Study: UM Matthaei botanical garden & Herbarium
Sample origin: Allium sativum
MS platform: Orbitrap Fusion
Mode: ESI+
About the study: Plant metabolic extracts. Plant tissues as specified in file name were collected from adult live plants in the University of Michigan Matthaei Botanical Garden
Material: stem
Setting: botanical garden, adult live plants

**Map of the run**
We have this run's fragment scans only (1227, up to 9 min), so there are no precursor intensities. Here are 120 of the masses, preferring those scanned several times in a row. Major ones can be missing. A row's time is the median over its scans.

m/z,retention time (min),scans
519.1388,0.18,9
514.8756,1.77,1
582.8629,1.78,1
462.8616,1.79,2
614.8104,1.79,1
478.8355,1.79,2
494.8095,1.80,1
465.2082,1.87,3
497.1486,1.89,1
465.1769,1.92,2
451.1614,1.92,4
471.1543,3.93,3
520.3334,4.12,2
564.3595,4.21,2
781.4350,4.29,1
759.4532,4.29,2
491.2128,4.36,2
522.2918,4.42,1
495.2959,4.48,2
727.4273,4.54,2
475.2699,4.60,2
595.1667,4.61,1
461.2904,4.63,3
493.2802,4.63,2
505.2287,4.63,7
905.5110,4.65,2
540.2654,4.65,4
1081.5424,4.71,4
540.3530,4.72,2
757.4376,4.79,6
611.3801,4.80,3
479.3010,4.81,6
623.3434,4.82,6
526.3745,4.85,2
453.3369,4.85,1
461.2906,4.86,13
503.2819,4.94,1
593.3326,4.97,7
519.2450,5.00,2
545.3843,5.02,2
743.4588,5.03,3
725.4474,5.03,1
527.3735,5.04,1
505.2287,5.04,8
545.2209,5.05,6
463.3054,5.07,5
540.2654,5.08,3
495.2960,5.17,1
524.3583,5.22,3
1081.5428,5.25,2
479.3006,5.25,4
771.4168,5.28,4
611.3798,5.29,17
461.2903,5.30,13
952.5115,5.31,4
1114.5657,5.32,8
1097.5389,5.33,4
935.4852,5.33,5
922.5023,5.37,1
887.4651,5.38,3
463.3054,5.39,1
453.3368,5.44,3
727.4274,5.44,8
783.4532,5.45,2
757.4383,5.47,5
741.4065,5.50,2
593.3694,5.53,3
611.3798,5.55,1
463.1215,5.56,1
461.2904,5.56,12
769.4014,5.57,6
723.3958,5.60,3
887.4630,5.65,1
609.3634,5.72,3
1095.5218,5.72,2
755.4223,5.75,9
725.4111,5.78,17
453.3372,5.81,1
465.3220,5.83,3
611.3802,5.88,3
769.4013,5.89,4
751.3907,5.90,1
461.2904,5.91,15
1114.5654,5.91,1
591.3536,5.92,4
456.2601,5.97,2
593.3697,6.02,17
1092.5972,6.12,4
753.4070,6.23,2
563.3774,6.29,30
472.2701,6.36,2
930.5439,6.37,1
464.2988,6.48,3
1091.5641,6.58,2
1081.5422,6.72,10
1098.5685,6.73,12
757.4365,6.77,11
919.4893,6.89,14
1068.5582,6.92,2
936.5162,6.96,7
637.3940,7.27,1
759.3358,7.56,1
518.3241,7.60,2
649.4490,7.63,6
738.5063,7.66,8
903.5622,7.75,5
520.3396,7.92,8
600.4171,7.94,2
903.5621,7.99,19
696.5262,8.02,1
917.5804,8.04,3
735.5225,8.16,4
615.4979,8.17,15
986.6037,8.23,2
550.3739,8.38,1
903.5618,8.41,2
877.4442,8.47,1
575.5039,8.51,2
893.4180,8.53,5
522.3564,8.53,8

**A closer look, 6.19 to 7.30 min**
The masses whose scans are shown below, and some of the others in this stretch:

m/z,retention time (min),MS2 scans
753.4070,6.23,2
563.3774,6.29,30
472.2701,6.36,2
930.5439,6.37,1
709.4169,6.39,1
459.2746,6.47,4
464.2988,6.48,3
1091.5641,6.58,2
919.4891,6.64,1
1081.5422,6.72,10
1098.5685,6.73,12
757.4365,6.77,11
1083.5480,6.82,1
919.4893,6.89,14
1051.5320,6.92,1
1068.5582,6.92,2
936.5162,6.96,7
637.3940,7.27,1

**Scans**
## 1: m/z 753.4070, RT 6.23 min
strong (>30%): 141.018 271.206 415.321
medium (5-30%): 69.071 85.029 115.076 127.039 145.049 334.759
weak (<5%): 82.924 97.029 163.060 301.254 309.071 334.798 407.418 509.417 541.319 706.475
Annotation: Ion C39H61O14+, likely [M+H]+ of C39H60O14; structure open. Confidence 0.84.
Peak formulas, by exact mass: m/z 415.321 C27H43O3+; m/z 271.206 C19H27O+; m/z 145.049 C6H9O4+; m/z 141.018 C6H5O4+; m/z 127.039 C6H7O3+; m/z 115.076 C6H11O2+; m/z 85.029 C4H5O2+; m/z 69.071 C5H9+

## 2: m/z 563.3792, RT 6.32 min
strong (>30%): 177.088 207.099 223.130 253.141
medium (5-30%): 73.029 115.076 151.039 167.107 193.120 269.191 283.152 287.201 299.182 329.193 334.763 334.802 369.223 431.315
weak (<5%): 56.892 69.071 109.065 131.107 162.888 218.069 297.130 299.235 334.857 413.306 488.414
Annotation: Small ions: 115.076 C6H11O2+, 73.029 C3H5O2+.

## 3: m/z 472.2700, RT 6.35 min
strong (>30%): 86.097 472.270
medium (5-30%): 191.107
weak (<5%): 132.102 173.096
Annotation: Composition C27H38NO6+; not identified further. This scan alone may not settle the call. Confidence 0.93.
Peak formulas, by exact mass: m/z 472.270 C27H38NO6+ precursor; m/z 191.107 C12H15O2+; m/z 86.097 C5H12N+

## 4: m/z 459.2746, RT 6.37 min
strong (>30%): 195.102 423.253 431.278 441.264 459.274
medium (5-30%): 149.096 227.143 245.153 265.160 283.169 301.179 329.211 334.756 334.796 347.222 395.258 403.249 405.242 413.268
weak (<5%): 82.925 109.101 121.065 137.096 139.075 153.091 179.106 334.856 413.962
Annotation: Composition C27H39O6+; not identified further. Confidence 1.00.
Peak formulas, by exact mass: m/z 459.274 C27H39O6+ precursor; m/z 441.264 C27H37O5+ loss of H2O; m/z 431.278 C26H39O5+ loss of CO; m/z 423.253 C27H35O4+ loss of 2 H2O; m/z 413.268 C26H37O4+ loss of CH2O2; m/z 405.242 C27H33O3+ loss of 3 H2O; m/z 403.249 C24H35O5+ loss of C3H4O; m/z 395.258 C26H35O3+ loss of CH2O2 + H2O; m/z 347.222 C21H31O4+ loss of C6H8O2; m/z 329.211 C21H29O3+ loss of C6H10O3; m/z 301.179 C19H25O3+ loss of C8H14O3; m/z 283.169 C19H23O2+ loss of C8H16O4; m/z 265.160 C19H21O+ loss of C8H18O5; m/z 245.153 C16H21O2+; m/z 227.143 C16H19O+; m/z 195.102 C11H15O3+; m/z 153.091 C9H13O2+; m/z 149.096 C10H13O+; m/z 137.096 C9H13O+; m/z 121.065 C8H9O+; m/z 109.101 C8H13+

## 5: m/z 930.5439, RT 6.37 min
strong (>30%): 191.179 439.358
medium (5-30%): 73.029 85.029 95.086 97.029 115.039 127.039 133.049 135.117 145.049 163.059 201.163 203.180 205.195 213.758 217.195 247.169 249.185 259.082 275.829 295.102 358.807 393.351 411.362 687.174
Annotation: Tentatively CC1(C)CCC2(C(=O)O)CCC3(C)C(=CCC4C5(C)CCC(OC6OC(COC7OCC(O)C(O)C7O)C(O)C(O)C6OC6OC(CO)C(O)C(O)C6O)C(C)(C)C5CCC43C)C2C1 or a related isomer (C47H76O17, [M+NH4]+). Confidence 0.52.
Peak formulas, by exact mass: m/z 439.358 C30H47O2+; m/z 411.362 C29H47O+; m/z 393.351 C29H45+; m/z 295.102 C11H19O9+; m/z 259.082 C11H15O7+; m/z 249.185 C16H25O2+; m/z 247.169 C16H23O2+; m/z 217.195 C16H25+; m/z 205.195 C15H25+; m/z 203.180 C15H23+; m/z 201.163 C15H21+; m/z 191.179 C14H23+; m/z 163.059 C6H11O5+; m/z 145.049 C6H9O4+; m/z 135.117 C10H15+; m/z 133.049 C5H9O4+; m/z 127.039 C6H7O3+; m/z 115.039 C5H7O3+; m/z 97.029 C5H5O2+; m/z 95.086 C7H11+; m/z 85.029 C4H5O2+; m/z 73.029 C3H5O2+

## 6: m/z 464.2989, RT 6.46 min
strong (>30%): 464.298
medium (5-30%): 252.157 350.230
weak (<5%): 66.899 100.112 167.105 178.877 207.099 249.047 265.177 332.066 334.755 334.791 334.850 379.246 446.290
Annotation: Ion formula probably C24H43NNaO6+. Confidence 0.53.
Peak formulas, by exact mass: m/z 464.298 C24H43NNaO6+ precursor; m/z 446.290 C24H41NNaO5+ loss of H2O; m/z 379.246 C20H36NaO5+ loss of C4H7NO; m/z 350.230 C18H33NNaO4+ loss of C6H10O2; m/z 265.177 C14H26NaO3+ loss of C10H17NO3; m/z 252.157 C12H23NNaO3+; m/z 207.099 C10H16NaO3+; m/z 167.105 C8H16NaO2+; m/z 100.112 C6H14N+

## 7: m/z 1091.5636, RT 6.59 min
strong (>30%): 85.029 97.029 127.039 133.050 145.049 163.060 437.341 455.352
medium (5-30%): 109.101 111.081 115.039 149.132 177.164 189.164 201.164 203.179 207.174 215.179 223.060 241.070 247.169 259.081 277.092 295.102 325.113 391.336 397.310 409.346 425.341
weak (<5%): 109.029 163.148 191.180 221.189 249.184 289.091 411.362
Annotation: Tentatively CC1(C)CCC2(C(=O)OC3OC(COC4OC(CO)C(O)C(O)C4O)C(O)C(O)C3O)CCC3(C)C(=CCC4C5(C)CCC(OC6OC(CO)C(O)C(OC7OCC(O)C(O)C7O)C6O)C(C)(CO)C5CCC43C)C2C1 or a related isomer (C53H86O23, [M+H]+). Confidence 0.53.
Peak formulas, by exact mass: m/z 455.352 C30H47O3+; m/z 437.341 C30H45O2+; m/z 425.341 C29H45O2+; m/z 409.346 C29H45O+; m/z 397.310 C27H41O2+; m/z 391.336 C29H43+; m/z 325.113 C12H21O10+; m/z 295.102 C11H19O9+; m/z 277.092 C11H17O8+; m/z 259.081 C11H15O7+; m/z 249.184 C16H25O2+; m/z 247.169 C16H23O2+; m/z 241.070 C11H13O6+; m/z 223.060 C11H11O5+; m/z 221.189 C15H25O+; m/z 215.179 C16H23+; m/z 207.174 C14H23O+; m/z 203.179 C15H23+; m/z 201.164 C15H21+; m/z 189.164 C14H21+; m/z 177.164 C13H21+; m/z 163.148 C12H19+; m/z 163.060 C6H11O5+; m/z 149.132 C11H17+; m/z 145.049 C6H9O4+; m/z 133.050 C5H9O4+; m/z 127.039 C6H7O3+; m/z 115.039 C5H7O3+; m/z 111.081 C7H11O+; m/z 109.101 C8H13+; m/z 109.029 C6H5O2+; m/z 97.029 C5H5O2+; m/z 85.029 C4H5O2+

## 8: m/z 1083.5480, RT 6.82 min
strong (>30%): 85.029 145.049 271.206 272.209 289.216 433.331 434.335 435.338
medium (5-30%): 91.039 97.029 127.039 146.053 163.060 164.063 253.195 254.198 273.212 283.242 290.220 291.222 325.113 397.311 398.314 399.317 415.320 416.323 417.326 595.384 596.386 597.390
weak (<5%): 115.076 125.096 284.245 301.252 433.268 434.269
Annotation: Tentatively CC(CCC1(O)OC2CC3C4CCC5CC(OC6OC(CO)C(OC7OC(CO)C(O)C(O)C7OC7OC(CO)C(O)C(O)C7O)C(O)C6O)C(O)CC5(C)C4CCC3(C)C2C1C)COC1OC(CO)C(O)C(O)C1O or a related isomer (C51H86O25, [M+H-H2O]+). What was isolated is the M+2 isotope of that ion. Confidence 0.51.

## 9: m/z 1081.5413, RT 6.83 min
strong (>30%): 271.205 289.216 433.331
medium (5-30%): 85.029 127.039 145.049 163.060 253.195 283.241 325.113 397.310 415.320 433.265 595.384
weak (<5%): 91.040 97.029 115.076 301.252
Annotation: Tentatively CC(CCC1(O)OC2CC3C4CCC5CC(OC6OC(CO)C(OC7OC(CO)C(O)C(O)C7OC7OC(CO)C(O)C(O)C7O)C(O)C6O)C(O)CC5(C)C4CCC3(C)C2C1C)COC1OC(CO)C(O)C(O)C1O or a related isomer (C51H86O25, [M+H-H2O]+). Confidence 0.52.
Peak formulas, by exact mass: m/z 595.384 C33H55O9+; m/z 433.331 C27H45O4+; m/z 415.320 C27H43O3+; m/z 397.310 C27H41O2+; m/z 325.113 C12H21O10+; m/z 289.216 C19H29O2+; m/z 283.241 C21H31+; m/z 271.205 C19H27O+; m/z 253.195 C19H25+; m/z 163.060 C6H11O5+; m/z 145.049 C6H9O4+; m/z 127.039 C6H7O3+; m/z 85.029 C4H5O2+

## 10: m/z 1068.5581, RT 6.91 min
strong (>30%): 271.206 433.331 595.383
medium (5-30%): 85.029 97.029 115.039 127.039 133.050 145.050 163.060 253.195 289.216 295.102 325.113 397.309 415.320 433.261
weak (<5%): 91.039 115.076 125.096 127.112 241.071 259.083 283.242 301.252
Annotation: Tentatively CC1CCC2(OC1)OC1CC3C4CCC5CC(OC6OC(CO)C(OC7OC(CO)C(OC8OCC(O)C(O)C8O)C(O)C7OC7OC(CO)C(O)C(O)C7O)C(O)C6O)C(O)CC5(C)C4CCC3(C)C1C2C or a related isomer (C50H82O23, [M+NH4]+). Confidence 0.52. Class: Steroids and steroid derivatives.
Peak formulas, by exact mass: m/z 595.383 C33H55O9+; m/z 433.331 C27H45O4+; m/z 415.320 C27H43O3+; m/z 397.309 C27H41O2+; m/z 325.113 C12H21O10+; m/z 295.102 C11H19O9+; m/z 289.216 C19H29O2+; m/z 283.242 C21H31+; m/z 271.206 C19H27O+; m/z 259.083 C11H15O7+; m/z 253.195 C19H25+; m/z 163.060 C6H11O5+; m/z 145.050 C6H9O4+; m/z 133.050 C5H9O4+; m/z 127.039 C6H7O3+; m/z 115.039 C5H7O3+; m/z 97.029 C5H5O2+; m/z 91.039 C3H7O3+; m/z 85.029 C4H5O2+

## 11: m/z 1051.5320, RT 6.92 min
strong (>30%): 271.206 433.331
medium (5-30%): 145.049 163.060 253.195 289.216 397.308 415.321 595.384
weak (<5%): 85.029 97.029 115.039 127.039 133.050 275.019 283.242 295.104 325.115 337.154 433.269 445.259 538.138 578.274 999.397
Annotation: Comes out with scan 10, and the two masses fit one molecule, C50H82O23, as [M+NH4]+ there and [M+H]+ here. Without that clue: Tentatively Gitonin, CC1CCC2(OC1)OC1CC3C4CCC5CC(OC6OC(CO)C(OC7OC(CO)C(O)C(OC8OCC(O)C(O)C8O)C7OC7OC(CO)C(O)C(O)C7O)C(O)C6O)C(O)CC5(C)C4CCC3(C)C1C2C or a related isomer (C50H82O23, [M+H]+). Confidence 0.52.
Ranked candidates for C50H82O23 [M+H]+: Gitonin, CC1CCC2(OC1)OC1CC3C4CCC5CC(OC6OC(CO)C(OC7OC(CO)C(O)C(OC8OCC(O)C(O)C8O)C7OC7OC(CO)C(O)C(O)C7O)C(O)C6O)C(O)CC5(C)C4CCC3(C)C1C2C 14%; not listed 86%
Peak formulas, by exact mass: m/z 595.384 C33H55O9+; m/z 433.331 C27H45O4+; m/z 415.321 C27H43O3+; m/z 289.216 C19H29O2+; m/z 283.242 C21H31+; m/z 271.206 C19H27O+; m/z 253.195 C19H25+; m/z 163.060 C6H11O5+; m/z 145.049 C6H9O4+; m/z 127.039 C6H7O3+; m/z 85.029 C4H5O2+

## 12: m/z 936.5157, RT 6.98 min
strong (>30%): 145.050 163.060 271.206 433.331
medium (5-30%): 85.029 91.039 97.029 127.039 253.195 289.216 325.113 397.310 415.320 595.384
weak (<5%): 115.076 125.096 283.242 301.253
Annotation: Tentatively CC1CCC2(OC1)OC1CC3C4CCC5CC(OC6OC(CO)C(OC7OC(CO)C(O)C(O)C7OC7OC(CO)C(O)C(O)C7O)C(O)C6O)C(O)CC5(C)C4CCC3(C)C1C2C or a related isomer (C45H74O19, [M+NH4]+). Confidence 0.52.
Peak formulas, by exact mass: m/z 595.384 C33H55O9+; m/z 433.331 C27H45O4+; m/z 415.320 C27H43O3+; m/z 397.310 C27H41O2+; m/z 325.113 C12H21O10+; m/z 289.216 C19H29O2+; m/z 271.206 C19H27O+; m/z 253.195 C19H25+; m/z 163.060 C6H11O5+; m/z 145.050 C6H9O4+; m/z 127.039 C6H7O3+; m/z 97.029 C5H5O2+; m/z 91.039 C3H7O3+; m/z 85.029 C4H5O2+

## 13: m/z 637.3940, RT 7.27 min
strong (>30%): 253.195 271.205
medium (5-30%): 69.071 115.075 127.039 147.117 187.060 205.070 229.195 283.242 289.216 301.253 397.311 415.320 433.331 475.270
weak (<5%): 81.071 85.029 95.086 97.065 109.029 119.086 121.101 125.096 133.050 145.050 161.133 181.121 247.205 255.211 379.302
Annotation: Ion C35H57O10+, likely [M+H]+ of C35H56O10; structure open. Confidence 0.86.
Peak formulas, by exact mass: m/z 475.270 C27H39O7+ loss of C8H18O3; m/z 433.331 C27H45O4+; m/z 415.320 C27H43O3+; m/z 397.311 C27H41O2+; m/z 301.253 C21H33O+; m/z 289.216 C19H29O2+; m/z 283.242 C21H31+; m/z 271.205 C19H27O+; m/z 255.211 C19H27+; m/z 253.195 C19H25+; m/z 229.195 C17H25+; m/z 205.070 C8H13O6+; m/z 187.060 C8H11O5+; m/z 147.117 C11H15+; m/z 145.050 C6H9O4+; m/z 127.039 C6H7O3+; m/z 115.075 C6H11O2+; m/z 95.086 C7H11+; m/z 69.071 C5H9+

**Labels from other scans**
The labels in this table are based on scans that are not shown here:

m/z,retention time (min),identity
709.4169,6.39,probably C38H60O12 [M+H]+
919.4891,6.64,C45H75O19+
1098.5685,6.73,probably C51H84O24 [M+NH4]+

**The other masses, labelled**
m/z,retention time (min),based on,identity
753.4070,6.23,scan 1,probably C39H60O14 [M+H]+
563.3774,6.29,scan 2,unassigned
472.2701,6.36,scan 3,probably C27H38NO6+
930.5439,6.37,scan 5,"tentatively CC1(C)CCC2(C(=O)O)CCC3(C)C(=CCC4C5(C)CCC(OC6OC(COC7OCC(O)C(O)C7O)C(O)C(O)C6OC6OC(CO)C(O)C(O)C6O)C(C)(C)C5CCC43C)C2C1 or an isomer, C47H76O17 [M+NH4]+"
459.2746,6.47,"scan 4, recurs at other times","C27H39O6+ (perhaps background, or a peak's tail)"
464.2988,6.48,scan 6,tentatively C24H43NNaO6+
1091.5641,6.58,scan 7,"tentatively CC1(C)CCC2(C(=O)OC3OC(COC4OC(CO)C(O)C(O)C4O)C(O)C(O)C3O)CCC3(C)C(=CCC4C5(C)CCC(OC6OC(CO)C(O)C(OC7OCC(O)C(O)C7O)C6O)C(C)(CO)C5CCC43C)C2C1 or an isomer, C53H86O23 [M+H]+"
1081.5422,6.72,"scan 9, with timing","tentatively CC(CCC1(O)OC2CC3C4CCC5CC(OC6OC(CO)C(OC7OC(CO)C(O)C(O)C7OC7OC(CO)C(O)C(O)C7O)C(O)C6O)C(O)CC5(C)C4CCC3(C)C2C1C)COC1OC(CO)C(O)C(O)C1O or an isomer, C51H86O25 [M+H-H2O]+, though it may just be [M+H]+ of the molecule that gives 1098.5685 (C51H84O24)"
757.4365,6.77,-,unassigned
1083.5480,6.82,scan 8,perhaps an isotope peak of C51H85O24+
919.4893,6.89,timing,probably [M+H]+ of the molecule that gives 936.5162 (C45H74O19)
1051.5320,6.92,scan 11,"tentatively Gitonin or an isomer, C50H82O23 [M+H]+"
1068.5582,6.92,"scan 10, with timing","tentatively CC1CCC2(OC1)OC1CC3C4CCC5CC(OC6OC(CO)C(OC7OC(CO)C(OC8OCC(O)C(O)C8O)C(O)C7OC7OC(CO)C(O)C(O)C7O)C(O)C6O)C(O)CC5(C)C4CCC3(C)C1C2C or an isomer, C50H82O23 [M+NH4]+, though it may just be [M+NH4]+ of the molecule that gives 1051.5320 (tentatively Gitonin or an isomer)"
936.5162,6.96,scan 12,"tentatively CC1CCC2(OC1)OC1CC3C4CCC5CC(OC6OC(CO)C(OC7OC(CO)C(O)C(O)C7OC7OC(CO)C(O)C(O)C7O)C(O)C6O)C(O)CC5(C)C4CCC3(C)C1C2C or an isomer, C45H74O19 [M+NH4]+"
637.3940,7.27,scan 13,probably C35H56O10 [M+H]+

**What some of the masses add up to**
- At 6.96 min, 2 masses probably come from one molecule, tentatively CC1CCC2(OC1)OC1CC3C4CCC5CC(OC6OC(CO)C(OC7OC(CO)C(O)C(O)C7OC7OC(CO)C(O)C(O)C7O)C(O)C6O)C(O)CC5(C)C4CCC3(C)C1C2C or an isomer (C45H74O19): 936.5162 [M+NH4]+ and 919.4893 [M+H]+.